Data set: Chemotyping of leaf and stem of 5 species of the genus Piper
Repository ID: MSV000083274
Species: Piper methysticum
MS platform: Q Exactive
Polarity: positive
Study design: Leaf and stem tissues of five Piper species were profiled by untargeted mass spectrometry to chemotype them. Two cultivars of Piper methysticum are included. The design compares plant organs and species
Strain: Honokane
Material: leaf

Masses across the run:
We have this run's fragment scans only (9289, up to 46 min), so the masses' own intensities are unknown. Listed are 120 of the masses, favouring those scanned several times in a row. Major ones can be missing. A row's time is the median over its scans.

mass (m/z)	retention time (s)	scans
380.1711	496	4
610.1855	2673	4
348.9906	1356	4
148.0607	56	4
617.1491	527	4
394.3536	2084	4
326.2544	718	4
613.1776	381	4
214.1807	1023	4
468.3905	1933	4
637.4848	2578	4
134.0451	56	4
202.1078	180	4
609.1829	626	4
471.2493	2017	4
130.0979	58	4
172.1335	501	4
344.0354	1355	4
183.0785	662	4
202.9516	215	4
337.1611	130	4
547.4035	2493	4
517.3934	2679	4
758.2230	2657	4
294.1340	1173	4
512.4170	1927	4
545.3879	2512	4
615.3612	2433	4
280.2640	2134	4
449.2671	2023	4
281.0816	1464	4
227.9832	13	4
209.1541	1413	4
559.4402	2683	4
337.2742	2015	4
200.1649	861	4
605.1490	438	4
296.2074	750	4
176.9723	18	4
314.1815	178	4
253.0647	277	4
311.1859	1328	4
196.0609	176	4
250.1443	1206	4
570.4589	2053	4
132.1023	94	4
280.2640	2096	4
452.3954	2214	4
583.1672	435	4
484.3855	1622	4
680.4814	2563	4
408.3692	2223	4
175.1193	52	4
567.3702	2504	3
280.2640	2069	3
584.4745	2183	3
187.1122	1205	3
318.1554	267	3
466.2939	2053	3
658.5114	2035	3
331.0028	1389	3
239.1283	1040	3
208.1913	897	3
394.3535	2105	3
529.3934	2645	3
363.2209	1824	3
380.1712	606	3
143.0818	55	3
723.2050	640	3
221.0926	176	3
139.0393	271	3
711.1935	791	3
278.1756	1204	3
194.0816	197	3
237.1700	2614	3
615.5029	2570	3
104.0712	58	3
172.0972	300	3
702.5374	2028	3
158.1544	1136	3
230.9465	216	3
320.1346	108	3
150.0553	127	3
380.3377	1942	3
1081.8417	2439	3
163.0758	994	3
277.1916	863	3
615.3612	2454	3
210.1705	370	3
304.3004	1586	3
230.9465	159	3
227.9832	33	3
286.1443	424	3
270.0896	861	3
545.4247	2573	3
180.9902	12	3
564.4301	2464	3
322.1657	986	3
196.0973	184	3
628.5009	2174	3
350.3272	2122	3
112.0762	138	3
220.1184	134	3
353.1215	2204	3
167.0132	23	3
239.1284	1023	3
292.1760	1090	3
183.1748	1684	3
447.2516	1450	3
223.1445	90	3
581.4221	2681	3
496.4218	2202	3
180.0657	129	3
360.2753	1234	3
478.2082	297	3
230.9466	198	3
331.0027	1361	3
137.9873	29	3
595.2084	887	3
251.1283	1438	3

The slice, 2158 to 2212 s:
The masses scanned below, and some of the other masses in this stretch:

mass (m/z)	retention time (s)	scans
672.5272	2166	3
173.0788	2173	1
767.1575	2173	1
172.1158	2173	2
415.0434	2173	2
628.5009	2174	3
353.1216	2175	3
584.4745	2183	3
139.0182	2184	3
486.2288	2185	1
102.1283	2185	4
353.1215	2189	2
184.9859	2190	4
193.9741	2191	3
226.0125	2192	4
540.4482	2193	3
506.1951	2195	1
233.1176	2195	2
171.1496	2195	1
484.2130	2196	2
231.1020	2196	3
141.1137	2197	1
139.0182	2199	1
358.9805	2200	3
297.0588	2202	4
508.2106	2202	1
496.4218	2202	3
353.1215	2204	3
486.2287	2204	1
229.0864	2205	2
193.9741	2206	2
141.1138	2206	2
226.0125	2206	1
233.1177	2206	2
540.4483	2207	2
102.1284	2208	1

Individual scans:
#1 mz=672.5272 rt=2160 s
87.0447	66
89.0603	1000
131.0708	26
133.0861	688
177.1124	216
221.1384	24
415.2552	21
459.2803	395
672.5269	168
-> Peaks explained: 459.2803 C20H43O11+, 133.0861 C6H13O3+, 89.0603 C4H9O2+. Likely formula C34H70O11 ([M+NH4]+, ion C34H74NO11+). Estimated probability 0.93. Likely class: Organooxygen compounds.
Ranked candidates for C34H70O11 [M+NH4]+: 0.28 CCCCCCCCCCCCCCOCCOCCOCCOCCOCCOCCOCCOCCOCCOCCO | 0.05 CCCCCCCCCCCCC(C)OCCOCCOCCOCCOCCOCCOCCOCCOCCOCCO (in silico) | 0.67 other

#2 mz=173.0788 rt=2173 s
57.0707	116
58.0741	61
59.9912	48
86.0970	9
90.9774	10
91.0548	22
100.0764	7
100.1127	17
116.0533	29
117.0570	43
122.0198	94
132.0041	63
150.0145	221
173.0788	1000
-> The ion is C6H14NaO4+. This ion alone may not settle the call.

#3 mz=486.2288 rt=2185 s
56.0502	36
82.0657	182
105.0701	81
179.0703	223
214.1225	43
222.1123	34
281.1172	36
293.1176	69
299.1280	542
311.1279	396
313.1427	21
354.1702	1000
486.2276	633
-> Formula candidates: C30H32NO5+ 0.86. Top candidate: [M+H]+ of C30H31NO5. If C30H32NO5+: fragments: 354.1702 C21H24NO4+, 311.1279 C19H19O4+, 299.1280 C18H19O4+, 179.0703 C10H11O3+.

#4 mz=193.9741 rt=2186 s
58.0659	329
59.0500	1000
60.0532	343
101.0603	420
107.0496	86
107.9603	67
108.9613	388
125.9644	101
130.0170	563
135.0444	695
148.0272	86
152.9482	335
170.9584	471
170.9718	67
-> No confident match or formula.

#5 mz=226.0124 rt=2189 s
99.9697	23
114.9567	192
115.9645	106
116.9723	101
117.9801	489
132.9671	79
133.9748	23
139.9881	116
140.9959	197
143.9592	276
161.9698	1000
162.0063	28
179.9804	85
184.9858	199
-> Likely inorganic or metal-containing ion. Estimated probability 0.80.

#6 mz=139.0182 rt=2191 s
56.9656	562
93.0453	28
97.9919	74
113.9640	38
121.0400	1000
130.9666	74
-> Reads as calcium adduct ion (CaC4H7N2O+). Estimated probability 0.92.

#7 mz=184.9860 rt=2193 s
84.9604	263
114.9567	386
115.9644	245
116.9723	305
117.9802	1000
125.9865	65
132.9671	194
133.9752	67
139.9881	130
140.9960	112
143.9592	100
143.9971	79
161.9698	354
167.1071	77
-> Likely inorganic or metal-containing ion. Estimated probability 0.80.

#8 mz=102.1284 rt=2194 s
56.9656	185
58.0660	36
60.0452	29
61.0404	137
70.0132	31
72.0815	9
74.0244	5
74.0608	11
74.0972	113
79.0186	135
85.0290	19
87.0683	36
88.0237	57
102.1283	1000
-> Precursor loses C2H4 to 74.0972. Assigned ions: 74.0972 C4H12N+, 72.0815 C4H10N+, 58.0660 C3H8N+. Best ion formula, uncertain: C6H16N+.

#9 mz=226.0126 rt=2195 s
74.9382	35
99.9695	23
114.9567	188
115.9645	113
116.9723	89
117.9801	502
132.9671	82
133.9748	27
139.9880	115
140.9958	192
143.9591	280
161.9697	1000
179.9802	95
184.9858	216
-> Likely inorganic or metal-containing ion. Estimated probability 0.80.

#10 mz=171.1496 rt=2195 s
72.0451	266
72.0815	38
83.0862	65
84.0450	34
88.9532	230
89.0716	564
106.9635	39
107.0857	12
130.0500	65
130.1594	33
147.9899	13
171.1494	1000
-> Peaks explained: 89.0716 C3H9N2O+, 84.0450 C4H6NO+, 83.0862 C6H11+, 72.0815 C4H10N+, 72.0451 C3H6NO+. [M+H]+ of C9H18N2O; best candidate, uncertain: 3-Cyclohexyl-1,1-dimethylurea, CN(C)C(=O)NC1CCCCC1. Estimated probability 0.55.
Ranked candidates for C9H18N2O [M+H]+: 0.55 3-Cyclohexyl-1,1-dimethylurea, CN(C)C(=O)NC1CCCCC1 | 0.45 other

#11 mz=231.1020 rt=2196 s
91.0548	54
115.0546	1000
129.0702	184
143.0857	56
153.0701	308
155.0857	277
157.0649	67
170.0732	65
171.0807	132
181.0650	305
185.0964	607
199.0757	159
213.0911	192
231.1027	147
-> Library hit: Kawain; C14H14O3; [M+H]+; C1C(OC)=CC(=O)OC1C=Cc1ccccc1. Compound class: Phenylpropanoids and polyketides / Kavalactones.

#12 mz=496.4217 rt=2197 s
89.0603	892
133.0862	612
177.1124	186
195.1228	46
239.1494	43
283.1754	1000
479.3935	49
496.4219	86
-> Fragment formulas: 283.1754 C12H27O7+, 239.1494 C10H23O6+, 195.1228 C8H19O5+. Likely formula C26H54O7 ([M+NH4]+, ion C26H58NO7+). Estimated probability 0.92. Likely class: Organooxygen compounds.

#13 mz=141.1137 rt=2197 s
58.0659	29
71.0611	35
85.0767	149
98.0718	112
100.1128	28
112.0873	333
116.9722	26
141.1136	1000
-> Fragment formulas: 112.0873 C5H10N3+, 98.0718 C4H8N3+, 85.0767 C4H9N2+, 71.0611 C3H7N2+, 58.0659 C3H8N+. [M+H]+ of Methenamine (C6H12N4); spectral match. C1N2CN3CN1CN(C2)C3. (Organoheterocyclic compounds > Triazinanes)

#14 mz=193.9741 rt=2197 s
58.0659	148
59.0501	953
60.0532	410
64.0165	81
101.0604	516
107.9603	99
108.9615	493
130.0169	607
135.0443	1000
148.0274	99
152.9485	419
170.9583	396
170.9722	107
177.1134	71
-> Unassigned.

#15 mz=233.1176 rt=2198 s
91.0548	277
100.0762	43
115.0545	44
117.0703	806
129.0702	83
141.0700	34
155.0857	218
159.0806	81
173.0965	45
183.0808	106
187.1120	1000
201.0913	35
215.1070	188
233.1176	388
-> Fragment formulas: 187.1120 C13H15O+, 117.0703 C9H9+, 91.0548 C7H7+. C14H16O3, seen as [M+H]+. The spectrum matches Dihydrokavain, c1cccc(CCC2CC(OC)=CC(=O)O2)c1 (MSI level 2). Belongs to Phenylpropanoids and polyketides / Kavalactones.

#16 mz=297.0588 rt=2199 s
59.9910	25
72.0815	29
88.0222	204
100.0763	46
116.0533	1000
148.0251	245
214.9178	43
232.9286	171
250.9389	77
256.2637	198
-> C10H20N2S4, [M+H]+: Disulfiram or an isomer (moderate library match). CCN(CC)C(=S)SSC(=S)N(CC)CC. Class: Organic nitrogen compounds > Organonitrogen compounds.

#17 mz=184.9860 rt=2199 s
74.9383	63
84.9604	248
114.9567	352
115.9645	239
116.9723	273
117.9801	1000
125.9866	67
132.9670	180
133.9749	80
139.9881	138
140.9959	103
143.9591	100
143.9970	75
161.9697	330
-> Likely inorganic or metal-containing ion. Estimated probability 0.80.

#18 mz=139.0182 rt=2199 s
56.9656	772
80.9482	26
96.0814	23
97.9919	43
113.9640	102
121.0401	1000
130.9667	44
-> Reads as calcium adduct ion (CaC4H7N2O+). Estimated probability 0.92.

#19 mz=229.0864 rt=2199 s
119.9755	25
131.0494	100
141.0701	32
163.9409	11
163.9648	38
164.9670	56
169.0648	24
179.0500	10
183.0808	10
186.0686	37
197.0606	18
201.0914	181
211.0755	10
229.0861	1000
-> Precursor loses CO to 201.0914, C2H4O2 to 169.0648. Peaks explained: 201.0914 C13H13O2+, 131.0494 C9H7O+. [M+H]+ of C14H12O3; best candidate, uncertain: Desmethoxyyangonin, COc1cc(C=Cc2ccccc2)oc(=O)c1. Estimated probability 0.55. Likely class: Kavalactones.
Ranked candidates for C14H12O3 [M+H]+: 0.55 Desmethoxyyangonin, COc1cc(C=Cc2ccccc2)oc(=O)c1 | 0.45 other

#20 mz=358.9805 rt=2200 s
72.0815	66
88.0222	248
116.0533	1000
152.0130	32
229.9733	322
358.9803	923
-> Reads as aluminium adduct ion (AlC15H8O7S+). Estimated probability 0.62.

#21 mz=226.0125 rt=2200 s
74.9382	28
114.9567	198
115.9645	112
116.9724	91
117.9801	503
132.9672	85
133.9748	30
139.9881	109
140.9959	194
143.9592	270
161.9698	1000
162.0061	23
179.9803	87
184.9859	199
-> Likely inorganic or metal-containing ion. Estimated probability 0.80.

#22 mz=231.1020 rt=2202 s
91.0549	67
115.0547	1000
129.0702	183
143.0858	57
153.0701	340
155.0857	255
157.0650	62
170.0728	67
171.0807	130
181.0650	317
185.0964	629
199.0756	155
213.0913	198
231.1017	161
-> The precursor loses CH2O2 (formic acid (or H2O + CO)) to 185.0964. Putatively Kawain (C14H14O3, [M+H]+): COC1=CC(=O)OC(C=Cc2ccccc2)C1. Belongs to Kavalactones.

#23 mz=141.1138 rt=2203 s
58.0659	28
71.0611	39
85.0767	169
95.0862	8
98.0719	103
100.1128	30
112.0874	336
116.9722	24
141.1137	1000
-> Assigned product ions: 112.0874 C5H10N3+, 98.0719 C4H8N3+, 85.0767 C4H9N2+, 71.0611 C3H7N2+. C6H12N4, seen as [M+H]+. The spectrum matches Methenamine, C1N2CN3CN1CN(C2)C3 (MSI level 2). (Triazinanes)

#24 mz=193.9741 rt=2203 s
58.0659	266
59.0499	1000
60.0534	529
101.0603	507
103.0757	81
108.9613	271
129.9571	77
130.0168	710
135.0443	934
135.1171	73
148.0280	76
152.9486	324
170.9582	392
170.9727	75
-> No confident match or formula.

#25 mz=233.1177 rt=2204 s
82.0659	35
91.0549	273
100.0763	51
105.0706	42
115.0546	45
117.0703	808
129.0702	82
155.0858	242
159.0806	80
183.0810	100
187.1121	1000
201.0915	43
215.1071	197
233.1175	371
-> The precursor loses CH2O2 (formic acid (or H2O + CO)) to 187.1121. Diagnostic: 91.0549 benzyl/tropylium. Neutral formula C14H16O3 ([M+H]+); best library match Dihydrokavain, SMILES c1cccc(CCC2CC(OC)=CC(=O)O2)c1. (Phenylpropanoids and polyketides / Kavalactones)

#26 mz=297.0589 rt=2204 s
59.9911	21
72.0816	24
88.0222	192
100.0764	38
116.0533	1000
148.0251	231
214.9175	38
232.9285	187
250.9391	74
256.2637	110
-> [M+H]+ of Disulfiram (C10H20N2S4); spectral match. CCN(CC)C(=S)SSC(=S)N(CC)CC. Belongs to Organonitrogen compounds.

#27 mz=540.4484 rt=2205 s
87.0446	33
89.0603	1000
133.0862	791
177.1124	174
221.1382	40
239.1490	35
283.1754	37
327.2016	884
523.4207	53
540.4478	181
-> Likely formula C28H58O8 ([M+NH4]+, ion C28H62NO8+). Estimated probability 0.97. Likely class: Organooxygen compounds.
Ranked candidates for C28H58O8 [M+NH4]+: 0.59 CCCCCCCCCCCCCCOCCOCCOCCOCCOCCOCCOCCO | 0.41 other

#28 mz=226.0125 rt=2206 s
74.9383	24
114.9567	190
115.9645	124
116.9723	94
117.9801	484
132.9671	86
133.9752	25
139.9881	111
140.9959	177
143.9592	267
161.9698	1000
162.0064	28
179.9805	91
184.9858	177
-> Likely inorganic or metal-containing ion. Estimated probability 0.80.

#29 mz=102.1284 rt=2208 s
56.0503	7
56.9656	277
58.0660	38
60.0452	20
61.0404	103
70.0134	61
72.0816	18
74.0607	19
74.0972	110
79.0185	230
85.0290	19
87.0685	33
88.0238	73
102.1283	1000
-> Precursor loses C2H4 to 74.0972. Peaks explained: 74.0972 C4H12N+, 58.0660 C3H8N+. Best ion formula, uncertain: C6H16N+.

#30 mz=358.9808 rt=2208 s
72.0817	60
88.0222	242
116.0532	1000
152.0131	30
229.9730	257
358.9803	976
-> Reads as aluminium adduct ion (AlC15H8O7S+). Estimated probability 0.62.

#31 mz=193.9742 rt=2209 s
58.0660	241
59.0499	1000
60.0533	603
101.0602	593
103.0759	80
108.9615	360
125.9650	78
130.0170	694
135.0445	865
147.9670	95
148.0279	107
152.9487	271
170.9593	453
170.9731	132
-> Not annotated.

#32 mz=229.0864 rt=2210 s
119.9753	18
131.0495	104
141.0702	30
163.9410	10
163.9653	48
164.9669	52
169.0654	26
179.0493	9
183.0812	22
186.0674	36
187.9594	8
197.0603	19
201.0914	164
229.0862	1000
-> Precursor loses CO to 201.0914, CH4O to 197.0603, CH2O2 to 183.0812, C2H4O2 to 169.0654. Fragment formulas: 201.0914 C13H13O2+, 169.0654 C12H9O+, 141.0702 C11H9+, 131.0495 C9H7O+. [M+H]+ of C14H12O3; best candidate, uncertain: Desmethoxyyangonin, COc1cc(C=Cc2ccccc2)oc(=O)c1. Estimated probability 0.55. Likely class: Kavalactones.
Ranked candidates for C14H12O3 [M+H]+: 0.55 Desmethoxyyangonin, COc1cc(C=Cc2ccccc2)oc(=O)c1 | 0.45 other

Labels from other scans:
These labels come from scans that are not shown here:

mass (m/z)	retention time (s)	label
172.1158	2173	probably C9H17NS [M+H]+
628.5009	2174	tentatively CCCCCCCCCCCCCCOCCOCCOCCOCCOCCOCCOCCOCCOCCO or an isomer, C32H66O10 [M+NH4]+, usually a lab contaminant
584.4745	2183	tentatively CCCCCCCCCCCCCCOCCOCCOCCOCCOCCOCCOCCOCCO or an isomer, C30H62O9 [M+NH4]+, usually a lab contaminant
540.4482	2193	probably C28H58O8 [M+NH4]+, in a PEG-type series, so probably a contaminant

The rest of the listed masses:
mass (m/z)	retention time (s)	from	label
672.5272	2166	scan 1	probably C34H70O11 [M+NH4]+, in a PEG-type series, so probably a contaminant
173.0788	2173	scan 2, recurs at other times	probably C6H14NaO4+ (perhaps background, or a peak's tail)
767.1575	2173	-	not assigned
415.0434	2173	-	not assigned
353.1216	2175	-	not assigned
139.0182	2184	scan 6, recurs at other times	probably a calcium adduct ion (perhaps background, or a peak's tail)
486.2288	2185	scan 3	not assigned
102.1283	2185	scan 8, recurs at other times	tentatively C6H16N+ (perhaps background, or a peak's tail)
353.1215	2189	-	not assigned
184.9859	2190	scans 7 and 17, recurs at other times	probably an inorganic or metal-containing ion (perhaps background, or a peak's tail)
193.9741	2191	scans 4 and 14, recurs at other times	not assigned (perhaps background, or a peak's tail)
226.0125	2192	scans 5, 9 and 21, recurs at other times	probably an inorganic or metal-containing ion (perhaps background, or a peak's tail)
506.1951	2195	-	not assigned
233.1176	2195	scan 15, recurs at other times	putatively Dihydrokavain, C14H16O3 [M+H]+ (perhaps background, or a peak's tail)
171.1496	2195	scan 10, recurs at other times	tentatively 3-Cyclohexyl-1,1-dimethylurea, C9H18N2O [M+H]+ (perhaps background, or a peak's tail)
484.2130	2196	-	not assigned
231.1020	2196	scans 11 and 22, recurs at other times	putatively Kawain, C14H14O3 [M+H]+ (perhaps background, or a peak's tail)
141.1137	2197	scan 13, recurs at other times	putatively Methenamine, C6H12N4 [M+H]+, usually a lab contaminant (perhaps background, or a peak's tail)
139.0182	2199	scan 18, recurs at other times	probably a calcium adduct ion (perhaps background, or a peak's tail)
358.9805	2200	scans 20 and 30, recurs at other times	probably an aluminium adduct ion (perhaps background, or a peak's tail)
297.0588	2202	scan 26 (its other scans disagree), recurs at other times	putatively Disulfiram, C10H20N2S4 [M+H]+ (perhaps background, or a peak's tail)
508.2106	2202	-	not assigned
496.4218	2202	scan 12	probably C26H54O7 [M+NH4]+, in a PEG-type series, so probably a contaminant
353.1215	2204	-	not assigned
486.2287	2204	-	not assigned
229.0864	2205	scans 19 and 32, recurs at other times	tentatively Desmethoxyyangonin, C14H12O3 [M+H]+ (perhaps background, or a peak's tail)
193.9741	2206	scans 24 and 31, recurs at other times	not assigned (perhaps background, or a peak's tail)
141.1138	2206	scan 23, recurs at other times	putatively Methenamine, C6H12N4 [M+H]+, usually a lab contaminant (perhaps background, or a peak's tail)
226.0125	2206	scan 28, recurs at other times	probably an inorganic or metal-containing ion (perhaps background, or a peak's tail)
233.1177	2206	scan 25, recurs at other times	putatively Dihydrokavain, C14H16O3 [M+H]+ (perhaps background, or a peak's tail)
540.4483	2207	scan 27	probably C28H58O8 [M+NH4]+, in a PEG-type series, so probably a contaminant
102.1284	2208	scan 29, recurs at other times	tentatively C6H16N+ (perhaps background, or a peak's tail)